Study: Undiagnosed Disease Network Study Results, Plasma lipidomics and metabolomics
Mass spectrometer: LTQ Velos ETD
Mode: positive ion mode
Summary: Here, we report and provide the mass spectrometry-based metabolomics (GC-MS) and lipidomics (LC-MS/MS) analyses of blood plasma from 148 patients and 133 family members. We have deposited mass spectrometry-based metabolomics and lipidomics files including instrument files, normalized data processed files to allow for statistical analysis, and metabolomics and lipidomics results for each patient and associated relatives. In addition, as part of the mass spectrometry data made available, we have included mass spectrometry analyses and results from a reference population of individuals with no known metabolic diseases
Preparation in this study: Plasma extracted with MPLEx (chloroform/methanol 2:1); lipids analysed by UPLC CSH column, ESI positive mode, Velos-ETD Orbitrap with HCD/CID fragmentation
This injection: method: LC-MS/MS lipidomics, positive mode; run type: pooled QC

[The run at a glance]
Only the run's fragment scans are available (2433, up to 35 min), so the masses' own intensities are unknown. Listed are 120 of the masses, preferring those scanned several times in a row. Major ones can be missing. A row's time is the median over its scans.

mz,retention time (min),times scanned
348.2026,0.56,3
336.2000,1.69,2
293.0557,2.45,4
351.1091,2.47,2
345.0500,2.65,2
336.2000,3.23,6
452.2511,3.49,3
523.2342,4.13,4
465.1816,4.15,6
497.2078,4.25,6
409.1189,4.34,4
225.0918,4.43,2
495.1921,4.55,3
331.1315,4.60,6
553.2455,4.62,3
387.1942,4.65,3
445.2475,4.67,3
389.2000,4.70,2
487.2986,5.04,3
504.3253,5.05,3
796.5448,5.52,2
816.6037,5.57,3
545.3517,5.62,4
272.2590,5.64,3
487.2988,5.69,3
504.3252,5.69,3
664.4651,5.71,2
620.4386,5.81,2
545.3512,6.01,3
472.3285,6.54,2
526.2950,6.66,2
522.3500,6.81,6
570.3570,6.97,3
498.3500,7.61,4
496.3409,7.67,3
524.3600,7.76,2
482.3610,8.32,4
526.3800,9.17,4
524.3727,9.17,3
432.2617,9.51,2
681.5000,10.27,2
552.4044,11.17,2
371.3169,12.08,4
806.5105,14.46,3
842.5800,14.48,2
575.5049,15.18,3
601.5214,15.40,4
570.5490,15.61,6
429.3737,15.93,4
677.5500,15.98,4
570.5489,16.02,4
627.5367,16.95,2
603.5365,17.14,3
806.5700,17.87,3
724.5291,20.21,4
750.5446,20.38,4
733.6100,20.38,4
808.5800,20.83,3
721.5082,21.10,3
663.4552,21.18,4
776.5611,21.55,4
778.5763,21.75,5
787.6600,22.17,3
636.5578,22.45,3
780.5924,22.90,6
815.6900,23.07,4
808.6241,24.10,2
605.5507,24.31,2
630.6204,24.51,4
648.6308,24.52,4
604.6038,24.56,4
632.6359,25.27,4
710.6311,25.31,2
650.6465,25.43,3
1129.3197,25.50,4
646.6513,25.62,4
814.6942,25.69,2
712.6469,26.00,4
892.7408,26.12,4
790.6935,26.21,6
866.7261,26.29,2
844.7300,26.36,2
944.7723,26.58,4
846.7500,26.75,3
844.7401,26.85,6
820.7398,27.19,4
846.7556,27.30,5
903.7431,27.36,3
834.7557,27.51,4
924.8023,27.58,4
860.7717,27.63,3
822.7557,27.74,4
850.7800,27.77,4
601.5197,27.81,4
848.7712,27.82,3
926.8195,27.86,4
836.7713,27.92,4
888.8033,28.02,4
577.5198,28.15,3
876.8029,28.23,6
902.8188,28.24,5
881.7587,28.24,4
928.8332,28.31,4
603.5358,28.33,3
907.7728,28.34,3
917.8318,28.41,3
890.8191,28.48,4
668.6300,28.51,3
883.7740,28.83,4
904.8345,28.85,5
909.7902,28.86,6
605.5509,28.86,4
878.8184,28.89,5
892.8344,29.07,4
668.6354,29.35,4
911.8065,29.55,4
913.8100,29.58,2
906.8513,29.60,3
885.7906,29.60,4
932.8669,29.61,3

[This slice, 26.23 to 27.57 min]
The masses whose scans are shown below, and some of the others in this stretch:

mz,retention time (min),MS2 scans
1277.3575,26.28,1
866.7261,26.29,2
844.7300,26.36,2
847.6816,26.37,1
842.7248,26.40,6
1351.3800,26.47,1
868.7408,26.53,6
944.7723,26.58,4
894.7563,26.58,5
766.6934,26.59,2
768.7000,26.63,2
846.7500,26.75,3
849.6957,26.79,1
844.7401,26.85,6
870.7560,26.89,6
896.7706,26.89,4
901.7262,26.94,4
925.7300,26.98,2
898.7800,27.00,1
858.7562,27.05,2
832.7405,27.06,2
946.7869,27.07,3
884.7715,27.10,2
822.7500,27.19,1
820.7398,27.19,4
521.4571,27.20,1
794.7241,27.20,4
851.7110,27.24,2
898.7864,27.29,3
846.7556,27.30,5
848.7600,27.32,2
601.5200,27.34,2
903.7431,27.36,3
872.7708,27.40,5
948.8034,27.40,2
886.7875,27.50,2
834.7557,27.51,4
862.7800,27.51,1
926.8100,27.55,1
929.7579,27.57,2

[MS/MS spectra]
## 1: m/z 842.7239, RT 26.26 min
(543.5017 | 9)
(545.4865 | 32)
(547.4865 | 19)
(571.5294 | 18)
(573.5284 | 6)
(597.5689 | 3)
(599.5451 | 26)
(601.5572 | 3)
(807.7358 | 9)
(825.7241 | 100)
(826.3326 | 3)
Composition C53H96NO6+; not identified further. (p = 0.94) Likely class: Glycerolipids. This scan alone may not settle the call.

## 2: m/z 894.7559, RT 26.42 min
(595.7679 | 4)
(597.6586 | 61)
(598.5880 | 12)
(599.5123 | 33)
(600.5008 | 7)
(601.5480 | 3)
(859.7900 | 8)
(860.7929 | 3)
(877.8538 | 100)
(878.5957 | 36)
Best ion formula, uncertain: C57H100NO6+. Some main peaks are unassigned, so the spectrum may be mixed.

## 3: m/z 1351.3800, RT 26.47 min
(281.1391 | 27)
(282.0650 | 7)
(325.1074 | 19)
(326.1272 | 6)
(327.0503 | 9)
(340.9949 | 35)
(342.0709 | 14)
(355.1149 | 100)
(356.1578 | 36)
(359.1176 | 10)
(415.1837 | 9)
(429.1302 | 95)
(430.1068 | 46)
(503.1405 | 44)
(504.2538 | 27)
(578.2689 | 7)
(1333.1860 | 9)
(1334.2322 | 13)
Likely siloxane background ion. This scan alone may not settle the call. (p = 0.93)

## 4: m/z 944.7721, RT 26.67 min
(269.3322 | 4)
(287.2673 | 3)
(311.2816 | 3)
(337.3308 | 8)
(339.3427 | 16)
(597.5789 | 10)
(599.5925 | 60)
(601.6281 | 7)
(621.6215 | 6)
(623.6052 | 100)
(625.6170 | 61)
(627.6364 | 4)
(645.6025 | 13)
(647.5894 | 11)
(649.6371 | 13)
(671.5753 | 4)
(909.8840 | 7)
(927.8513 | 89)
Best ion formula, uncertain: C61H102NO6+. (p = 0.80) Likely class: Glycerolipids.

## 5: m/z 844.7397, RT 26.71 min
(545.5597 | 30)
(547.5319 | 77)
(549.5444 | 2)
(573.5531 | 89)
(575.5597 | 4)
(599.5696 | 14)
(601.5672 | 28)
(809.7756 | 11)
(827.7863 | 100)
Composition C53H98NO6+; not identified further. This scan alone may not settle the call.

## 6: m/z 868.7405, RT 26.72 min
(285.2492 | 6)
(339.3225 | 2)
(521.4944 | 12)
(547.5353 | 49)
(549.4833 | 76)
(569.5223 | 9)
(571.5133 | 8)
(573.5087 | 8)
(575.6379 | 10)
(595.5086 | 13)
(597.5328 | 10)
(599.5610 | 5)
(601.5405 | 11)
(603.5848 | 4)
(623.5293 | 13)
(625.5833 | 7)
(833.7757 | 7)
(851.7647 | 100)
Fragment formulas: 601.5405 C36H73O6+, 595.5086 C40H67O3+, 573.5087 C34H69O6+, 521.4944 C34H65O3+. Best ion formula, uncertain: C55H98NO6+.

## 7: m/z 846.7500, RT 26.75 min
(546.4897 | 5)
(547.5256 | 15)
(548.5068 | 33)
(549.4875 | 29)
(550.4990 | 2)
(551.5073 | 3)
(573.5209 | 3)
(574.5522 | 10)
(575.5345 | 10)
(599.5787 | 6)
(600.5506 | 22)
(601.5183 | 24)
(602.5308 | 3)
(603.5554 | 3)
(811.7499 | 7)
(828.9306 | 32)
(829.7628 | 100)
Composition C53H98NO6+; not identified further. The selected precursor is its M+2 isotope peak.

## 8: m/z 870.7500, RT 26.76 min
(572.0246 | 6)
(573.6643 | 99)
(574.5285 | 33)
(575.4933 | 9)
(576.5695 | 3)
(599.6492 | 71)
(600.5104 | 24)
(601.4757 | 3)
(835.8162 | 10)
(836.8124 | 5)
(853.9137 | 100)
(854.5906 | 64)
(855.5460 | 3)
Best ion formula, uncertain: C55H98NO6+. The selected precursor is its M+2 isotope peak.

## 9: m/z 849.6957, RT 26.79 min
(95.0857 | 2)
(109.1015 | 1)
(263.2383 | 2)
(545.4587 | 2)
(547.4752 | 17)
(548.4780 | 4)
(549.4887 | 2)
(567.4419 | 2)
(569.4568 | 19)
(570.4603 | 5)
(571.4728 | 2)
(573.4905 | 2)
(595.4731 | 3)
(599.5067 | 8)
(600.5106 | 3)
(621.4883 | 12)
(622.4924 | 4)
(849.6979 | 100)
Fragment formulas: 621.4883 C39H66NaO4+, 547.4752 C35H63O4+. Best ion formula, uncertain: C53H94NaO6+.

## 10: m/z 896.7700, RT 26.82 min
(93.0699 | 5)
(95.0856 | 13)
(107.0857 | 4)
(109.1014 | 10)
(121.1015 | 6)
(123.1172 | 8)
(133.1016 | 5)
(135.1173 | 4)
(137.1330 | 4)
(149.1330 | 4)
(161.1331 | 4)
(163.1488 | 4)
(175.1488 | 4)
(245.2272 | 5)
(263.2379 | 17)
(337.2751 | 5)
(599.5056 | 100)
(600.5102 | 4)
Fragments: 599.5056 C39H67O4+, 263.2379 C18H31O+. [M+NH4]+ of TG 54:6, C57H98O6 (rule-based lipid annotation).

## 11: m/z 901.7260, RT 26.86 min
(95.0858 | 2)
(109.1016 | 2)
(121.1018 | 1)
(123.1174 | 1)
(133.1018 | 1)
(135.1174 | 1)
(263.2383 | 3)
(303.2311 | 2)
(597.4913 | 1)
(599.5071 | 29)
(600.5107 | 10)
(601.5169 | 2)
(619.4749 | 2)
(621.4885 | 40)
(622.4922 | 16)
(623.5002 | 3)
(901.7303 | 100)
Comes out with scan 10, and together they fit one molecule, C57H98O6, as [M+NH4]+ there and [M+Na]+ here. So this ion is probably C57H98NaO6+.

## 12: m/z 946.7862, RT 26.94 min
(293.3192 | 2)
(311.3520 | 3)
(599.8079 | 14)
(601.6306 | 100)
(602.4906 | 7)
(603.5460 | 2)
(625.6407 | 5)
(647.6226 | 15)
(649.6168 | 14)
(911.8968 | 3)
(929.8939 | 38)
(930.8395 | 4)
Ion C61H104NO6+, likely [M+NH4]+ of C61H100O6; structure open. (p = 0.93) Likely class: Glycerolipids. This scan alone may not settle the call.

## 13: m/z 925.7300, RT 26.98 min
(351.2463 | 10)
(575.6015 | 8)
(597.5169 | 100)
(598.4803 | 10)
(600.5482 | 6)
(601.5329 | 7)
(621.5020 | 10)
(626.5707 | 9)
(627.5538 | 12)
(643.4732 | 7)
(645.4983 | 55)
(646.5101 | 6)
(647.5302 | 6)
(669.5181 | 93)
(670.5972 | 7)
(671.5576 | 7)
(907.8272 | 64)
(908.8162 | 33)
Composition C59H98NaO6+; not identified further. This scan alone may not settle the call.

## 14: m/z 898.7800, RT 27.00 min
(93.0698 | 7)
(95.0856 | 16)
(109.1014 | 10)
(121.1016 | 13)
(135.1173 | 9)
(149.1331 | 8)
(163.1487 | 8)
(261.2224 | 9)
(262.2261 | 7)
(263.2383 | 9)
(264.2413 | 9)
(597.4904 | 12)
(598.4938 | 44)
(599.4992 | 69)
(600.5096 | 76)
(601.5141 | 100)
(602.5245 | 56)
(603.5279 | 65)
Composition C57H102NO6+; not identified further. The selected precursor is its M+2 isotope peak.

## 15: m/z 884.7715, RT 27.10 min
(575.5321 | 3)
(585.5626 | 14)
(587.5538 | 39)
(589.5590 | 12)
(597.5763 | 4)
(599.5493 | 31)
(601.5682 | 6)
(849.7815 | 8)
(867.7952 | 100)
Best ion formula, uncertain: C56H102NO6+. This scan alone may not settle the call. Some main peaks are unassigned, so the spectrum may be mixed.

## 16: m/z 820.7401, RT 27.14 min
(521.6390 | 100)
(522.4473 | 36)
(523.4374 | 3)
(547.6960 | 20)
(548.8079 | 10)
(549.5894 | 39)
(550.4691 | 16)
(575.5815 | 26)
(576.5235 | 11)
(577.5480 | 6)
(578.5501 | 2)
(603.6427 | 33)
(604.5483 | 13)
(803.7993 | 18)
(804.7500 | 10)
Best ion formula, uncertain: C51H98NO6+. This scan alone may not settle the call.

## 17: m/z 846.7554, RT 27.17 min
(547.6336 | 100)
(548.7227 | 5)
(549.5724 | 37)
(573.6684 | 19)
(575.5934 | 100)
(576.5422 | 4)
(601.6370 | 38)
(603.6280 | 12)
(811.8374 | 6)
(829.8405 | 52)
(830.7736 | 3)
Composition C53H100NO6+; not identified further. This scan alone may not settle the call.

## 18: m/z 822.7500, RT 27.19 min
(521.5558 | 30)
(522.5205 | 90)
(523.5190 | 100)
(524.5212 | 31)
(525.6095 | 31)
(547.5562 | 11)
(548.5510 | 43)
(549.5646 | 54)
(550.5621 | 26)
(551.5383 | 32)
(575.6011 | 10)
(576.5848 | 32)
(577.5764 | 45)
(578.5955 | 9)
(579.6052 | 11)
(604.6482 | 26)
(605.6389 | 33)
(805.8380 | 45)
Best ion formula, uncertain: C51H98NO6+. The selected precursor is its M+2 isotope peak.

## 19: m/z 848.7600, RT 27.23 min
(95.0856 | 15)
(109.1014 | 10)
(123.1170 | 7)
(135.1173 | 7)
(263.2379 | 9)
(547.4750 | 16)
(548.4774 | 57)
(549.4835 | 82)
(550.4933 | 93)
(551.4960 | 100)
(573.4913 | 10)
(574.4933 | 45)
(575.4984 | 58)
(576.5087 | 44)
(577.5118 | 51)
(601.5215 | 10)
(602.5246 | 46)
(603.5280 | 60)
Composition C53H100NO6+; not identified further. The selected precursor is its M+2 isotope peak.

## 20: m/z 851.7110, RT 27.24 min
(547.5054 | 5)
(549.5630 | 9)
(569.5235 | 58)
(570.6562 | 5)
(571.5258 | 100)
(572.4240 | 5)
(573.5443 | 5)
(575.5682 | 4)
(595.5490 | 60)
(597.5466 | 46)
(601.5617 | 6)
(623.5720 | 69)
Ion C53H96NaO6+, likely [M+Na]+ of C53H96O6; structure open. (p = 0.87) Likely class: Glycerolipids. This scan alone may not settle the call.

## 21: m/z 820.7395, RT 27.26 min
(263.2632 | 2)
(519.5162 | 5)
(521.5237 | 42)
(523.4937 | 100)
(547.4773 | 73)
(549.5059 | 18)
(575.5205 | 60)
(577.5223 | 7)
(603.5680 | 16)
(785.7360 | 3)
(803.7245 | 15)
Best ion formula, uncertain: C51H98NO6+.

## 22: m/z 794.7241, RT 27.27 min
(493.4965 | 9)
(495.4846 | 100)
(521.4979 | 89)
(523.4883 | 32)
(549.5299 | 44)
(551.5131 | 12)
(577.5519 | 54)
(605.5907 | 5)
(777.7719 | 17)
Best ion formula, uncertain: C49H96NO6+. This scan alone may not settle the call.

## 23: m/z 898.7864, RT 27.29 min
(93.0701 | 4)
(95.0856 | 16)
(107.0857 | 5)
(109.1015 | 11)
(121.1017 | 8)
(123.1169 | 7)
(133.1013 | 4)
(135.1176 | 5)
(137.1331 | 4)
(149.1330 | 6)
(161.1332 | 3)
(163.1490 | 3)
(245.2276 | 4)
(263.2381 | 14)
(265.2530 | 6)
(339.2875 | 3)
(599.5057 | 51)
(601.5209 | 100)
Level 3: TG 54:5 | C57H100O6 | [M+NH4]+.

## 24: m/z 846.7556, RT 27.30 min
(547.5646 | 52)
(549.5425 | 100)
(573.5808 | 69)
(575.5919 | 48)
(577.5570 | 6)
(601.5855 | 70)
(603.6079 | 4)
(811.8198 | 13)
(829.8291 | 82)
Appears at about the same time as scan 20, and together they fit one molecule, C53H96O6, as [M+Na]+ there and [M+NH4]+ here. So this ion is probably C53H100NO6+.

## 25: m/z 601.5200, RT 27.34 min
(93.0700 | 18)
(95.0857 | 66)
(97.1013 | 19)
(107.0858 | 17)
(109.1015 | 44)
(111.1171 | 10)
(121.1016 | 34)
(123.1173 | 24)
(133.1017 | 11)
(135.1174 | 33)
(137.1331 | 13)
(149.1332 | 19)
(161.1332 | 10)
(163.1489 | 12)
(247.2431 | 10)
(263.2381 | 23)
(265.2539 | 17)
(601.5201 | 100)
Fragment formulas: 263.2381 C18H31O+, 135.1174 C10H15+, 123.1173 C9H15+, 121.1016 C9H13+, 109.1015 C8H13+, 95.0857 C7H11+. Best ion formula, uncertain: C39H69O4+. (p = 0.85)

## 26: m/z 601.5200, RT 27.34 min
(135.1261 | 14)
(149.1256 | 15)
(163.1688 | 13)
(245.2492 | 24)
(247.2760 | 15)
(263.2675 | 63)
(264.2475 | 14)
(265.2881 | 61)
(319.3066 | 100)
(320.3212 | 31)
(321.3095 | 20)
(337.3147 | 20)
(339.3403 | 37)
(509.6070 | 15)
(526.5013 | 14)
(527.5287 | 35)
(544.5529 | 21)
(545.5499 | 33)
Best ion formula, uncertain: C39H69O4+. This scan alone may not settle the call.

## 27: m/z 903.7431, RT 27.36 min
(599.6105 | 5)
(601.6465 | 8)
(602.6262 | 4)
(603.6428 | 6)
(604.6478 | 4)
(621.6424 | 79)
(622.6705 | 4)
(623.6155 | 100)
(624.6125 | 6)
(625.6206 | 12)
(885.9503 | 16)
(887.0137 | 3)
Appears at about the same time as scan 23, and the two masses fit one molecule, C57H100O6, as [M+NH4]+ there and [M+Na]+ here. That would make the ion C57H100NaO6+.

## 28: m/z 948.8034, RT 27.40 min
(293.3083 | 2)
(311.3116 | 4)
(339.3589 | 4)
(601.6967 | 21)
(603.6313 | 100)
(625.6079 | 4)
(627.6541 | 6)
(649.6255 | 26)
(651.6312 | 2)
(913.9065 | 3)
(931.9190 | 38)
Best ion formula, uncertain: C61H106NO6+. This scan alone may not settle the call. (p = 0.78)

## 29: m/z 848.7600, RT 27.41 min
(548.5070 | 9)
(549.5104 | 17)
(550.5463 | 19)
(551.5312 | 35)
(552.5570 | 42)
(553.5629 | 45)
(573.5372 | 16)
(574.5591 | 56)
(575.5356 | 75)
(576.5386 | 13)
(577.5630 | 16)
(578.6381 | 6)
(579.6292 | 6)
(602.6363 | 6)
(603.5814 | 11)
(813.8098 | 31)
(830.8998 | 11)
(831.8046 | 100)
Best ion formula, uncertain: C53H100NO6+. The selected precursor is its M+2 isotope peak.

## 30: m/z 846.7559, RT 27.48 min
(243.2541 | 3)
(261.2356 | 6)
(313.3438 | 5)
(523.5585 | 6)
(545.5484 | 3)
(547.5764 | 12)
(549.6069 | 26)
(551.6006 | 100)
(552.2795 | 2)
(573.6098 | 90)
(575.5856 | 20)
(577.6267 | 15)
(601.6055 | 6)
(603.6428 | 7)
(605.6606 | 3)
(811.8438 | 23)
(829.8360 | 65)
This mass peaks at the same time as that of scan 20, and together they fit one molecule, C53H96O6, as [M+Na]+ there and [M+NH4]+ here. The ion is then C53H100NO6+.

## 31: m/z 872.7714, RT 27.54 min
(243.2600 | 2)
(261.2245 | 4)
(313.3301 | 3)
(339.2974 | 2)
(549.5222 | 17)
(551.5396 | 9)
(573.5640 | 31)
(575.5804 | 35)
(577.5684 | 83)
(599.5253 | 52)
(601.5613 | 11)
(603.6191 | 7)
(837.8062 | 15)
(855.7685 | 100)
Fragment formulas: 599.5253 C36H71O6+, 575.5804 C39H75O2+, 573.5640 C39H73O2+, 551.5396 C36H71O3+. Best ion formula, uncertain: C55H102NO6+. (p = 0.82)

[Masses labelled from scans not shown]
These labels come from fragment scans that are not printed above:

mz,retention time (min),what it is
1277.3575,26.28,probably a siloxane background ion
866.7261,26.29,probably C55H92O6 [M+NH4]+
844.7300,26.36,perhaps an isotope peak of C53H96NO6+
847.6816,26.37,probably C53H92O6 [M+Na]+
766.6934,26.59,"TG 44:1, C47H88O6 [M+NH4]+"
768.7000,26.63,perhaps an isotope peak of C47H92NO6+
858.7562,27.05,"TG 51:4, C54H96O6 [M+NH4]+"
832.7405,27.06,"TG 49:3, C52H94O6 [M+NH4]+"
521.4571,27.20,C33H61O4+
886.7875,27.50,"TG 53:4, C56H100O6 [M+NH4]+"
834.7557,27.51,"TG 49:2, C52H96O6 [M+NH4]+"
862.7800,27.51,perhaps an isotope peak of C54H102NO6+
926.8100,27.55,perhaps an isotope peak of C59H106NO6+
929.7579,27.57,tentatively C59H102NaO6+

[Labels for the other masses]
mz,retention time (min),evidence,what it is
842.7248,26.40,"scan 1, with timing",probably [M+NH4]+ of the molecule that gives 847.6816 (C53H92O6)
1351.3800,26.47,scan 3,probably a siloxane background ion
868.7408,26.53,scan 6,tentatively C55H98NO6+
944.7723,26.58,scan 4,tentatively C61H102NO6+
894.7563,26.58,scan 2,tentatively C57H100NO6+ (the spectrum may be mixed)
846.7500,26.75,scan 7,perhaps an isotope peak of C53H98NO6+
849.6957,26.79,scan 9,tentatively C53H94NaO6+
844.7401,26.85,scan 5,probably C53H98NO6+
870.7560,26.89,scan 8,perhaps an isotope peak of C55H98NO6+
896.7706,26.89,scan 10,"TG 54:6, C57H98O6 [M+NH4]+"
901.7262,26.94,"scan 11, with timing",probably [M+Na]+ of the molecule that gives 896.7706 (TG 54:6)
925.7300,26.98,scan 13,probably C59H98NaO6+
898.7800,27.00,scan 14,perhaps an isotope peak of C57H102NO6+
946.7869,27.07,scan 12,probably C61H100O6 [M+NH4]+
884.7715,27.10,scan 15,tentatively C56H102NO6+ (the spectrum may be mixed)
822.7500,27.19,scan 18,perhaps an isotope peak of C51H98NO6+
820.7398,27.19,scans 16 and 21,tentatively C51H98NO6+
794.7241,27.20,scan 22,tentatively C49H96NO6+
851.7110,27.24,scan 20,probably C53H96O6 [M+Na]+
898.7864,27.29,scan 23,"TG 54:5, C57H100O6 [M+NH4]+"
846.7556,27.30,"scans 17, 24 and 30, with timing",probably [M+NH4]+ of the molecule that gives 851.7110 (C53H96O6)
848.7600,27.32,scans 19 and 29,perhaps an isotope peak of C53H100NO6+
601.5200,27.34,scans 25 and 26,tentatively C39H69O4+
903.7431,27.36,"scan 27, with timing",probably [M+Na]+ of the molecule that gives 898.7864 (TG 54:5)
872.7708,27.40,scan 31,tentatively C55H102NO6+
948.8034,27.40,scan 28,tentatively C61H106NO6+

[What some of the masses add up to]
- At 26.37 min, 2 masses probably come from one molecule, C53H92O6: 847.6816 [M+Na]+ and 842.7248 [M+NH4]+.
- At 26.89 min, 2 masses probably come from one molecule, TG 54:6 (C57H98O6): 896.7706 [M+NH4]+ and 901.7262 [M+Na]+.
- At 27.24 min, 2 masses probably come from one molecule, C53H96O6: 851.7110 [M+Na]+ and 846.7556 [M+NH4]+.
- At 27.29 min, 2 masses probably come from one molecule, TG 54:5 (C57H100O6): 898.7864 [M+NH4]+ and 903.7431 [M+Na]+.